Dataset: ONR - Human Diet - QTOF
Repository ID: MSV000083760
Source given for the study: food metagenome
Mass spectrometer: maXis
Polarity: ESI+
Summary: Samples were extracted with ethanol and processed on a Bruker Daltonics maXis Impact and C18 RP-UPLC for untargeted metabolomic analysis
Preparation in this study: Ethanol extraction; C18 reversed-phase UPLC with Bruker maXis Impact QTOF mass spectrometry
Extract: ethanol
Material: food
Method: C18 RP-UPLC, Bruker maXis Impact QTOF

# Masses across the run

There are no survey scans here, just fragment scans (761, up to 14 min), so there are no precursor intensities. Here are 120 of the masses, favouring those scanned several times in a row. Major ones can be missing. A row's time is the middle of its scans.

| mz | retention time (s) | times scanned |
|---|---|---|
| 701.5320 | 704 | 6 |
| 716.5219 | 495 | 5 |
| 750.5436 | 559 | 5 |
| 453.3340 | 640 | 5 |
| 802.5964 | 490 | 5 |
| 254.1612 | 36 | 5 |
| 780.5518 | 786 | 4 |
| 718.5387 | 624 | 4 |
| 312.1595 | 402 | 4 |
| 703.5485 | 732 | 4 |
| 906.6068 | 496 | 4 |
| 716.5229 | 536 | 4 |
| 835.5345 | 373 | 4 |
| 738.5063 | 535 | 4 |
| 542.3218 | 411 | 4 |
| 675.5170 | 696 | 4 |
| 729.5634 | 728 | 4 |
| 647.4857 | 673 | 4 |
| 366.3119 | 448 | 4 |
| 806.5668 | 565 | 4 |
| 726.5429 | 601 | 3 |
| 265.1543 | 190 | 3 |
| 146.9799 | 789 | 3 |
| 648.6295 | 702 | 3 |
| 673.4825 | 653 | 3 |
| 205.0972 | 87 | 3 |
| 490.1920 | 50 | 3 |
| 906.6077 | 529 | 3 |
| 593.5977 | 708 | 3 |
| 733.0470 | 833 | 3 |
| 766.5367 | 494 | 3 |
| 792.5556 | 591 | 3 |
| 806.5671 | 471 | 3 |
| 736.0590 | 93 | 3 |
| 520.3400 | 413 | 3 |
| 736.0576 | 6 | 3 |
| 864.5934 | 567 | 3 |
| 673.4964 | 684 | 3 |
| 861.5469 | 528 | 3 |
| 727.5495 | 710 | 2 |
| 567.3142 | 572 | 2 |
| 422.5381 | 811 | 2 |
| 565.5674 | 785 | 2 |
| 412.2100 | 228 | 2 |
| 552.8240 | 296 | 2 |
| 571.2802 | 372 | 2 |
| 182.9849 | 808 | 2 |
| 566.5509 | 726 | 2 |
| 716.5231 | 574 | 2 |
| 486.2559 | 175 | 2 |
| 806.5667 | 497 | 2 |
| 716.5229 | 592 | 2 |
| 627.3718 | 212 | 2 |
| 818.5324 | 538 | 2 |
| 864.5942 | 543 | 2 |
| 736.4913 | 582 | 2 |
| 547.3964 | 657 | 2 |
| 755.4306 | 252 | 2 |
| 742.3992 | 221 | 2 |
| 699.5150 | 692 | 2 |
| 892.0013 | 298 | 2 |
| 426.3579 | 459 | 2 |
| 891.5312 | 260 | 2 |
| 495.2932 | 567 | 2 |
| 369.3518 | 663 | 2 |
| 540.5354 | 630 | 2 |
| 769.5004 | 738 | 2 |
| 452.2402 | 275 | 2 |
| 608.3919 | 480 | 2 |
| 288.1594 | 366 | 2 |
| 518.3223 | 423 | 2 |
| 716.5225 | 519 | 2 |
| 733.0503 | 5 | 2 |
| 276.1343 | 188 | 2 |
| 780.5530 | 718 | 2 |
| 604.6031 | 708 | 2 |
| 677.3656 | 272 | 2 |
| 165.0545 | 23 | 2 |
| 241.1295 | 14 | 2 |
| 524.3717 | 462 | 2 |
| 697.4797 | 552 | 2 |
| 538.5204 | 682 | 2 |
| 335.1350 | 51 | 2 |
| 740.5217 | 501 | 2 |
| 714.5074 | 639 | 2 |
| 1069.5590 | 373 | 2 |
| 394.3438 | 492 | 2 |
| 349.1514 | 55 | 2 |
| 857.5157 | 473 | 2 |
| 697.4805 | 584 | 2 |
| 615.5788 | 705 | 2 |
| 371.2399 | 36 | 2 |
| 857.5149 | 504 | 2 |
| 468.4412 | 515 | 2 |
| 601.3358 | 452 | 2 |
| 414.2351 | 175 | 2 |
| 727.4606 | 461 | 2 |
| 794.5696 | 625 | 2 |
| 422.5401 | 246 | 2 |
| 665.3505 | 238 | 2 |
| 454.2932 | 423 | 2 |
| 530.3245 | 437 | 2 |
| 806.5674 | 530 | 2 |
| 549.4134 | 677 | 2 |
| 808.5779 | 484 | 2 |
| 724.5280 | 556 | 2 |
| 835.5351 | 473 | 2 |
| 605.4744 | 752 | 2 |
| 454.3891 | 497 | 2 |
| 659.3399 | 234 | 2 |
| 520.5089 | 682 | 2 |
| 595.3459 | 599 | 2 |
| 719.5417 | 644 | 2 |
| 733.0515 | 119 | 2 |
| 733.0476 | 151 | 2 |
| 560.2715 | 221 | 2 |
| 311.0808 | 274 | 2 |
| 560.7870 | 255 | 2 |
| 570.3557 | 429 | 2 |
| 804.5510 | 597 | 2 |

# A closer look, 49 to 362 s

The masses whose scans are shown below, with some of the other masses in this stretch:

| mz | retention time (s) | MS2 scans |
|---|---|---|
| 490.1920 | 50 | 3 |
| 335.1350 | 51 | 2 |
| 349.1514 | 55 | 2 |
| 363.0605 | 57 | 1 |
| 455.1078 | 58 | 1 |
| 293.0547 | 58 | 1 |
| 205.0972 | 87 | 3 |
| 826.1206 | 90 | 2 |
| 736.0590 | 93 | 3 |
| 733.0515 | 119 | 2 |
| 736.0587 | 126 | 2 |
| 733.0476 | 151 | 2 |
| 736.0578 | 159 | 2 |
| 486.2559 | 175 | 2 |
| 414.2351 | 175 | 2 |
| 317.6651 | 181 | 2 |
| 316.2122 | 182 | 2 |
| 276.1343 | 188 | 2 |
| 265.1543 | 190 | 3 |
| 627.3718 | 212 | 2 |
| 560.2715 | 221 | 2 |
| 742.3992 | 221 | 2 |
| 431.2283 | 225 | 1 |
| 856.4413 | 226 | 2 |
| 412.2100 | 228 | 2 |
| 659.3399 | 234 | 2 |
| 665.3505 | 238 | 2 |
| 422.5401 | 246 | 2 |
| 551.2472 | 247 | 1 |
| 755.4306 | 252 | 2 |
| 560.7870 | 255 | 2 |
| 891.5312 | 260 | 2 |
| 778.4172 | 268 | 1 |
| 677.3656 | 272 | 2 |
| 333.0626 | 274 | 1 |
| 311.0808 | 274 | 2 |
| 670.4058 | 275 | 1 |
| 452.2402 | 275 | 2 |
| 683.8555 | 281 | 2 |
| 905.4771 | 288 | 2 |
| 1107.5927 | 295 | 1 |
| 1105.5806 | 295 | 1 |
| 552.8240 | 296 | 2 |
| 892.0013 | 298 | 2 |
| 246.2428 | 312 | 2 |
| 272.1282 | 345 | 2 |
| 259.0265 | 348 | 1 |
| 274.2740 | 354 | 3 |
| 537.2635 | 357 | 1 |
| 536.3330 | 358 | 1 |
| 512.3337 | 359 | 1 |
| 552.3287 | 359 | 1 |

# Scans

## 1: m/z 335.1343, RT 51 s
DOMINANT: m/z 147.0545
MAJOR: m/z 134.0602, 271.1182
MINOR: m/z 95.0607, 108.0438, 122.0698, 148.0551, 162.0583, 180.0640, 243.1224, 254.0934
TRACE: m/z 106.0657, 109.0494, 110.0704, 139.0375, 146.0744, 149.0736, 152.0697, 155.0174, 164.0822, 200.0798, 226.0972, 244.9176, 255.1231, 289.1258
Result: C15H19N4O5+; most likely C15H18N4O5 as [M+H]+. No structure assigned. Confidence 0.72. Class: Carboxylic acids and derivatives.
Peak formulas, by exact mass:
  95.0607 C5H7N2+
  106.0657 C7H8N+
  108.0438 C6H6NO+
  109.0494 C3H9O4+
  110.0704 C5H8N3+
  134.0602 C8H8NO+
  147.0545 C8H7N2O+ (loss of C7H12N2O4)
  152.0697 C8H10NO2+ (loss of C7H9N3O3)
  164.0822 C8H10N3O+ (loss of C7H9NO4)
  180.0640 C7H8N4O2+•
  226.0972 C13H12N3O+ (loss of C2H7NO4)
  271.1182 C14H15N4O2+ (loss of CH2O2 + H2O)

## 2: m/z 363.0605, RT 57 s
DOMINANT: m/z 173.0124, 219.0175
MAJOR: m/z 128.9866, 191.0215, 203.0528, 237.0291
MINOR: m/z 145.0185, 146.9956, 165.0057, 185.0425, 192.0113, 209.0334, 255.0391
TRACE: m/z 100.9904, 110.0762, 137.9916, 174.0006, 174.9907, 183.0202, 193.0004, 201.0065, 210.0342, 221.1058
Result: Reads as metal adduct ion. Confidence 0.80.

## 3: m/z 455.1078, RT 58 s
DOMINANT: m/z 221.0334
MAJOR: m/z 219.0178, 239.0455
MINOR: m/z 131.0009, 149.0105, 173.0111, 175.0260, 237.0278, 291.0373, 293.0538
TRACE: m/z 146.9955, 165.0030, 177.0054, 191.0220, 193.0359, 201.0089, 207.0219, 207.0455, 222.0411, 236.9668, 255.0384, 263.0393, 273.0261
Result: Losses from the precursor: C6H10O5 to 293.0538, C12H20O10 to 131.0009. No formula scored well. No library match.

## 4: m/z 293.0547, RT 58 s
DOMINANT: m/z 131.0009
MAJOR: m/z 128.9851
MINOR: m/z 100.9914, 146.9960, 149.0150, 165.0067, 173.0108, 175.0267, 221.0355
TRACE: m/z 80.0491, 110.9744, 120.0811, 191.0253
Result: Losses from the precursor: C6H10O4 to 146.9960, C6H10O5 to 131.0009. Small ions: 80.0491 C5H6N+. No formula scored well. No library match.

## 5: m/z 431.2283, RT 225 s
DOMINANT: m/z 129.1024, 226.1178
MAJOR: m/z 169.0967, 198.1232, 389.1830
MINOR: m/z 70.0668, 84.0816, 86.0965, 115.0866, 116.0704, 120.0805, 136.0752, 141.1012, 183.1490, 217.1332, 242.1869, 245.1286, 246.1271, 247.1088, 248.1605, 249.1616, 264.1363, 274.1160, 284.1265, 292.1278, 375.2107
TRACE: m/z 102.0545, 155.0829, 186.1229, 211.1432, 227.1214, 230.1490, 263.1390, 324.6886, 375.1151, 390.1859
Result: Small ions: 129.1024 C6H13N2O+, 120.0805 C8H10N+, 116.0704 C5H10NO2+, 115.0866 C5H11N2O+, 102.0545 C4H8NO2+, 86.0965 C5H12N+. Tentative formulas, best first: C19H33N6NaO2P+, score 0.12. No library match.

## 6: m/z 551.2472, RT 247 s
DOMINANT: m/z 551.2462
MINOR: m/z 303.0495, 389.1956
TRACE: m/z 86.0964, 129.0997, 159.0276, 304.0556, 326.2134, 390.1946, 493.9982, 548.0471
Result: C26H40NaO11+; most likely C26H40O11 as [M+Na]+. No structure assigned. Confidence 0.82.
Peak formulas, by exact mass:
  303.0495 C15H11O7+
  389.1956 C22H29O6+
  551.2462 C26H40NaO11+ (precursor)

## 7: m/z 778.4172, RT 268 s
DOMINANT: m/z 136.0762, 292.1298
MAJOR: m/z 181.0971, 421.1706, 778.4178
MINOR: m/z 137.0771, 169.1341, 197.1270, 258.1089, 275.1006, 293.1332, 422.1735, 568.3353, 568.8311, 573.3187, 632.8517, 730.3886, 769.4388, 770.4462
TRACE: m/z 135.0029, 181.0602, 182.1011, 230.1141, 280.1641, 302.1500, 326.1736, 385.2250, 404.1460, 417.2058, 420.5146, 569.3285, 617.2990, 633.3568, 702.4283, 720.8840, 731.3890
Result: Small ions: 169.1341 C9H17N2O+, 136.0762 C8H10NO+. No formula scored well. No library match.

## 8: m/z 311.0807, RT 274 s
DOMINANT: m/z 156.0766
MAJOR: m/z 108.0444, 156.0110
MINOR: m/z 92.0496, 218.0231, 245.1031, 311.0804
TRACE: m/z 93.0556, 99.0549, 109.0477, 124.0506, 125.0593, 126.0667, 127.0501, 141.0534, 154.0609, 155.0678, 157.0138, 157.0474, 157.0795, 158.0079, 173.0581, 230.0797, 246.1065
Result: Likely Sulfadimethoxine, COc1cc(NS(=O)(=O)c2ccc(N)cc2)nc(OC)n1 (C12H14N4O4S, [M+H]+). Confidence 0.79. Class: Benzene and substituted derivatives.
Peak formulas, by exact mass:
  92.0496 C6H6N+
  108.0444 C6H6NO+
  154.0609 C6H8N3O2+ (loss of C6H7NO2S)
  156.0110 C6H6NO2S+ (loss of C6H9N3O2)
  156.0766 C6H10N3O2+ (loss of C6H5NO2S)
  218.0231 C6H8N3O4S+ (loss of C6H7N)
  245.1031 C12H13N4O2+ (loss of H2O2S)
  311.0804 C12H15N4O4S+ (precursor)
Ranked candidates for C12H14N4O4S [M+H]+:
  Sulfadimethoxine, COc1cc(NS(=O)(=O)c2ccc(N)cc2)nc(OC)n1: 0.79
  sulphamoprine, COc1cc(OC)nc(NS(=O)(=O)c2ccc(N)cc2)n1: 0.09
  Sulfadoxine, COc1ncnc(NS(=O)(=O)c2ccc(N)cc2)c1OC: 0.05
  other: 0.07

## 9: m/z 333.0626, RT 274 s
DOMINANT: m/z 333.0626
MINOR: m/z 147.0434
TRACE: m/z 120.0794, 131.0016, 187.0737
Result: Elutes with scan 8, and the two masses fit one molecule, C12H14N4O4S, as [M+H]+ there and [M+Na]+ here. Likely Sulfadimethoxine, COc1cc(NS(=O)(=O)c2ccc(N)cc2)nc(OC)n1 (C12H14N4O4S, [M+Na]+). Confidence 0.74. Class: Benzene and substituted derivatives. Another ion of the same compound would help confirm this.
Peak formulas, by exact mass:
  147.0434 C9H7O2+ (loss of C3H7N4NaO2S)
  187.0737 C10H12NaO2+ (loss of C2H2N4O2S)
  333.0626 C12H14N4NaO4S+ (precursor)

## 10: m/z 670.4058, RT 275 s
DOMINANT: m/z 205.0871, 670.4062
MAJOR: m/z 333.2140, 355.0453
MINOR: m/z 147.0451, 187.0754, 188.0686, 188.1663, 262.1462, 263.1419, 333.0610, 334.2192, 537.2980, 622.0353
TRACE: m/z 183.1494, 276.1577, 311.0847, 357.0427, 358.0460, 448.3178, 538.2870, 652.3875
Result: Best ion formula, uncertain: C37H56N3O8+. Confidence 0.59.
Peak formulas, by exact mass:
  183.1494 C10H19N2O+
  187.0754 C12H11O2+
  262.1462 C18H18N2+•
  333.0610 C16H13O8+
  355.0453 C18H11O8+
  448.3178 C25H42N3O4+
  670.4062 C37H56N3O8+ (precursor)

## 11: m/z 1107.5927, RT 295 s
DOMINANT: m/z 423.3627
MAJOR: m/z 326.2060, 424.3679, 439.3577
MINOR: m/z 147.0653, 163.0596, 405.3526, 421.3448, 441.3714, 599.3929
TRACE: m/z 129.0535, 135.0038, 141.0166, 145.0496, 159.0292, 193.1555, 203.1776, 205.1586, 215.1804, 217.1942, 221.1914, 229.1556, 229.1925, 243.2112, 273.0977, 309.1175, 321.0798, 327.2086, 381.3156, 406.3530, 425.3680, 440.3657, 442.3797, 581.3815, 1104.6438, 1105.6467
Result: Best ion formula, uncertain: C54H91O23+. Confidence 0.85.
Peak formulas, by exact mass:
  145.0496 C6H9O4+
  147.0653 C6H11O4+
  159.0292 C6H7O5+
  163.0596 C6H11O5+
  205.1586 C14H21O+
  217.1942 C16H25+
  243.2112 C18H27+
  273.0977 C12H17O7+
  309.1175 C12H21O9+
  381.3156 C27H41O+
  405.3526 C30H45+
  421.3448 C30H45O+
  423.3627 C30H47O+
  439.3577 C30H47O2+
  441.3714 C30H49O2+
Ranked candidates:
  Siamenoside I, CC(CCC(OC1OC(COC2OC(CO)C(O)C(O)C2O)C(O)C(O)C1OC1OC(CO)C(O)C(O)C1O)C(C)(C)O)C1CCC2(C)C3CC=C4C(CCC(OC5OC(CO)C(O)C(O)C5O)C4(C)C)C3(C)C(O)CC12C as [M+H-H2O]+: 0.05
  Mogroside IV, CC(CCC(OC1OC(CO)C(O)C(O)C1OC1OC(CO)C(O)C(O)C1O)C(C)(C)O)C1CCC2(C)C3CC=C4C(CCC(OC5OC(COC6OC(CO)C(O)C(O)C6O)C(O)C(O)C5O)C4(C)C)C3(C)C(O)CC12C as [M+H-H2O]+: 0.04
  CC(=CCCC(CO)C1CCC2(C)C3CCC4C(C)(C)C(OC5OC(COC6OC(CO)C(O)C(O)C6O)C(O)C(O)C5O)CCC45CC35CCC12C)COC1OC(COC2OC(CO)C(O)C(O)C2O)C(O)C(O)C1O as [M+H]+: 0.03
  other: 0.88

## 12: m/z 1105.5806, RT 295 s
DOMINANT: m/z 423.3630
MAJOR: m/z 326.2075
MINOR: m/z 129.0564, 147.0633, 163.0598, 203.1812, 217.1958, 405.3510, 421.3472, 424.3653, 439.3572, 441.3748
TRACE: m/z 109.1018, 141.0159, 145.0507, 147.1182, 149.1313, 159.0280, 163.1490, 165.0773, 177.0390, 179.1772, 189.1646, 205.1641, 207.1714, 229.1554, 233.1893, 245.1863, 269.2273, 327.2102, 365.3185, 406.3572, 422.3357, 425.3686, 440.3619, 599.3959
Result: C54H89O23+; most likely C54H88O23 as [M+H]+. No structure assigned. Confidence 0.90.
Peak formulas, by exact mass:
  109.1018 C8H13+
  159.0280 C6H7O5+
  163.0598 C6H11O5+
  163.1490 C12H19+
  177.0390 C6H9O6+
  189.1646 C14H21+
  217.1958 C16H25+
  233.1893 C16H25O+
  269.2273 C20H29+
  326.2075 C18H30O5+•
  405.3510 C30H45+
  421.3472 C30H45O+
  423.3630 C30H47O+
  439.3572 C30H47O2+
Ranked candidates for C54H88O23 [M+H]+:
  Primulic acid, CC1OC(OC2C(OC3CCC4(C)C(CCC5(C)C4CC=C4C6CC(C)(C)CCC6(CO)C(O)CC45C)C3(C)C)OC(C(=O)O)C(OC3OC(COC4OC(CO)C(O)C(O)C4O)C(O)C(O)C3O)C2O)C(O)C(O)C1O: 0.09
  CC1OC(OC2C(OC3OC(CO)C(O)C(O)C3OC3OC(CO)C(O)C(O)C3O)OC(C(=O)OC3CCC4(C)C(CCC5(C)C4CC=C4C6CC(C)(C)CCC6(CO)C(O)CC45C)C3(C)C)C(O)C2O)C(O)C(O)C1O: 0.07
  CC1OC(OC2C(OC3C(OC4C(OC5CCC6(C)C(CCC7(C)C6CC=C6C8CC(C)(C)CC(O)C8(C)CCC67C)C5(C)CO)OC(C(=O)O)C(O)C4O)OC(CO)C(O)C3O)OC(CO)C(O)C2O)C(O)C(O)C1O: 0.05
  Comploside II, CC1OC(OC2C(OC3C(OC4CCC5(C)C(CCC6(C)C5CC=C5C7CC(C)(C)CC(OC8OC(CO)C(O)C(O)C8O)C7(C)CCC56C)C4(C)CO)OC(C(=O)O)C(O)C3O)OC(CO)C(O)C2O)C(O)C(O)C1O: 0.05
  other: 0.74

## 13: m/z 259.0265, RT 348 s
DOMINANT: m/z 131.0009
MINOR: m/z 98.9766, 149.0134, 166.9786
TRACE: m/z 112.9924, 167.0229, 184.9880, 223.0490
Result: Reads as metal adduct ion. Confidence 0.82.

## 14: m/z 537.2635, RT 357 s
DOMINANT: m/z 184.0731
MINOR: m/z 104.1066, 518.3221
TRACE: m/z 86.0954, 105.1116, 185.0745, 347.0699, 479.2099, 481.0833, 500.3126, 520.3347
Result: Small ions: 104.1066 C5H14NO+. Tentative formulas, best first: C27H41N2O7S+, score 0.11. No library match.

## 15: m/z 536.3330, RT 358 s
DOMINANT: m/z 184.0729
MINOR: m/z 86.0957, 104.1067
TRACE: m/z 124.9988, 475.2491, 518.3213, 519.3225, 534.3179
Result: A weak lead: LPC 18:2;O, C26H50NO8P, [M+H]+. Confidence 0.94.
Peak formulas, by exact mass:
  86.0957 C5H12N+
  104.1067 C5H14NO+
  124.9988 C2H6O4P+
  184.0729 C5H15NO4P+

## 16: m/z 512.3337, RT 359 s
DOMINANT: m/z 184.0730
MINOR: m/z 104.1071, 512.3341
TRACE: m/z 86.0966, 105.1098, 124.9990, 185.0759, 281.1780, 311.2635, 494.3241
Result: A weak lead: LPC 16:0;O, C24H50NO8P, [M+H]+. Confidence 0.98.
Peak formulas, by exact mass:
  86.0966 C5H12N+
  104.1071 C5H14NO+
  124.9990 C2H6O4P+
  184.0730 C5H15NO4P+
  494.3241 C24H49NO7P+ (loss of H2O)
  512.3341 C24H51NO8P+ (precursor)

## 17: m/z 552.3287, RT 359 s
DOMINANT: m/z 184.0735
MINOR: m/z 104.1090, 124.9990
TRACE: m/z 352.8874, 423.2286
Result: Best ion formula, uncertain: C26H51NO9P+. Confidence 0.84.
Peak formulas, by exact mass:
  124.9990 C2H6O4P+
  184.0735 C5H15NO4P+
  423.2286 C23H36O5P+

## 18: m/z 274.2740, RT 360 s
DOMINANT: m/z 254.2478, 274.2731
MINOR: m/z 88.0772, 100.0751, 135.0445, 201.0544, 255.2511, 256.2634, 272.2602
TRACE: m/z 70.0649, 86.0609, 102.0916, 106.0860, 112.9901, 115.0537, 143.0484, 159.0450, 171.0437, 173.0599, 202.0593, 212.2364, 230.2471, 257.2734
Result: Ion formula C16H36NO2+; adduct and structure open.

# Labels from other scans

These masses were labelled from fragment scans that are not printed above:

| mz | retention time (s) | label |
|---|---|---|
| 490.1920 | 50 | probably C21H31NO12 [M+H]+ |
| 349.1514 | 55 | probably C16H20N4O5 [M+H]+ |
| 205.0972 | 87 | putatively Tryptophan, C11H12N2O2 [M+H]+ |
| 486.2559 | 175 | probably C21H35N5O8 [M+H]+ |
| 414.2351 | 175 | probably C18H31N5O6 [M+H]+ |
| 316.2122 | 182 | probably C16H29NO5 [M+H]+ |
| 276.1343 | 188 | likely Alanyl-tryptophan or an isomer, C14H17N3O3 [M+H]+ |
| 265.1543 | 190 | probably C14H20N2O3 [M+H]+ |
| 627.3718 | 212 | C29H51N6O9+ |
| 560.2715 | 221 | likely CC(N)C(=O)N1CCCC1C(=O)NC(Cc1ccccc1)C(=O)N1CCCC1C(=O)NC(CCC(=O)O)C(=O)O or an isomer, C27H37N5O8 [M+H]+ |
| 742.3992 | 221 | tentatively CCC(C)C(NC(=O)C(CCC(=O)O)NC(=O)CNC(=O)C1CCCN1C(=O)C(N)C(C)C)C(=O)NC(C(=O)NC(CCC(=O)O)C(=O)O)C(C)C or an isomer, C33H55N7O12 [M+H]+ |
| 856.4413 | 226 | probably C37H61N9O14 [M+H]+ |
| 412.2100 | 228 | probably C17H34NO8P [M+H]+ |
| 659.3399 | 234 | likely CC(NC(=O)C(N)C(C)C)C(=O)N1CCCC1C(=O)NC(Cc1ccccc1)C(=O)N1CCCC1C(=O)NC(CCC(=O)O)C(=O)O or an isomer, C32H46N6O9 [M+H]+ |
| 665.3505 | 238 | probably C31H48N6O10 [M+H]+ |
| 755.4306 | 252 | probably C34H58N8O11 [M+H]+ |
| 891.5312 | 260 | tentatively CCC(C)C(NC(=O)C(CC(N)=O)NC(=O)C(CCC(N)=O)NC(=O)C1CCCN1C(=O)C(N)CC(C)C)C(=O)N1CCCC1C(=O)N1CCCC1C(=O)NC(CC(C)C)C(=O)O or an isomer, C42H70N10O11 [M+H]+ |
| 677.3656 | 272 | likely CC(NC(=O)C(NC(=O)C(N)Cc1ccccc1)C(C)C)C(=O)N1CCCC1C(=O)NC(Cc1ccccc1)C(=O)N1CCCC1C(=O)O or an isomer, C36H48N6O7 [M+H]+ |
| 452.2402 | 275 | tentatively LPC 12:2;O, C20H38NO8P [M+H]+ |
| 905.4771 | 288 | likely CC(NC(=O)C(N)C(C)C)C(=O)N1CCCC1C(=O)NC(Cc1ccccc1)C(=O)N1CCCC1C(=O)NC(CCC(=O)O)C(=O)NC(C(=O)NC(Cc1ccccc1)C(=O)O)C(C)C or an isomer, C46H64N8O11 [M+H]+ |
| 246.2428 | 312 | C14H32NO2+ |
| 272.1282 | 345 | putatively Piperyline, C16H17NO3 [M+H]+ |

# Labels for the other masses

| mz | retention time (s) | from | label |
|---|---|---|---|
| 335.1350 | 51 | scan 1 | probably C15H18N4O5 [M+H]+ |
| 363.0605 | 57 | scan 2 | probably a metal adduct ion |
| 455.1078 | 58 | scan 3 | unassigned |
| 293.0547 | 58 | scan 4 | unassigned |
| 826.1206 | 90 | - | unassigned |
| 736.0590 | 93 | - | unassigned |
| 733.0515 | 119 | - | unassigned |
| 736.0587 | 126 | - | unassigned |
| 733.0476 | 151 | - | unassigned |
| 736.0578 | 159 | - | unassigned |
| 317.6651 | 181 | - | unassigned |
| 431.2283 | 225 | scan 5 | unassigned |
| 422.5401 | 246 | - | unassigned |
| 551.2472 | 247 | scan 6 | probably C26H40O11 [M+Na]+ |
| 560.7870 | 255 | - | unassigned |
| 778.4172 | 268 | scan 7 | unassigned |
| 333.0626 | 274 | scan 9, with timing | probably [M+Na]+ of the molecule that gives 311.0808 (likely Sulfadimethoxine), often an added standard |
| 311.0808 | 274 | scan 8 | likely Sulfadimethoxine, C12H14N4O4S [M+H]+, often an added standard |
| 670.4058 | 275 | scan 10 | tentatively C37H56N3O8+ |
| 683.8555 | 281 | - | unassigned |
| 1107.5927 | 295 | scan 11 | tentatively C54H91O23+ |
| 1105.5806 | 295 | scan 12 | probably C54H88O23 [M+H]+ |
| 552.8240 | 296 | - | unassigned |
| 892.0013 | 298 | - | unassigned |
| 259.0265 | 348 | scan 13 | probably a metal adduct ion |
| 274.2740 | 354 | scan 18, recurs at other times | probably C16H36NO2+ (perhaps background, or a peak's tail) |
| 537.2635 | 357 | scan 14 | unassigned |
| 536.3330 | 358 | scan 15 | tentatively LPC 18:2;O, C26H50NO8P [M+H]+ |
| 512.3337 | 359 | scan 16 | tentatively LPC 16:0;O, C24H50NO8P [M+H]+ |
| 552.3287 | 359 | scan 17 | tentatively C26H51NO9P+ |

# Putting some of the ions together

- At 274 s, 2 masses probably come from one molecule, likely Sulfadimethoxine (C12H14N4O4S), often an added standard: 311.0808 [M+H]+ and 333.0626 [M+Na]+.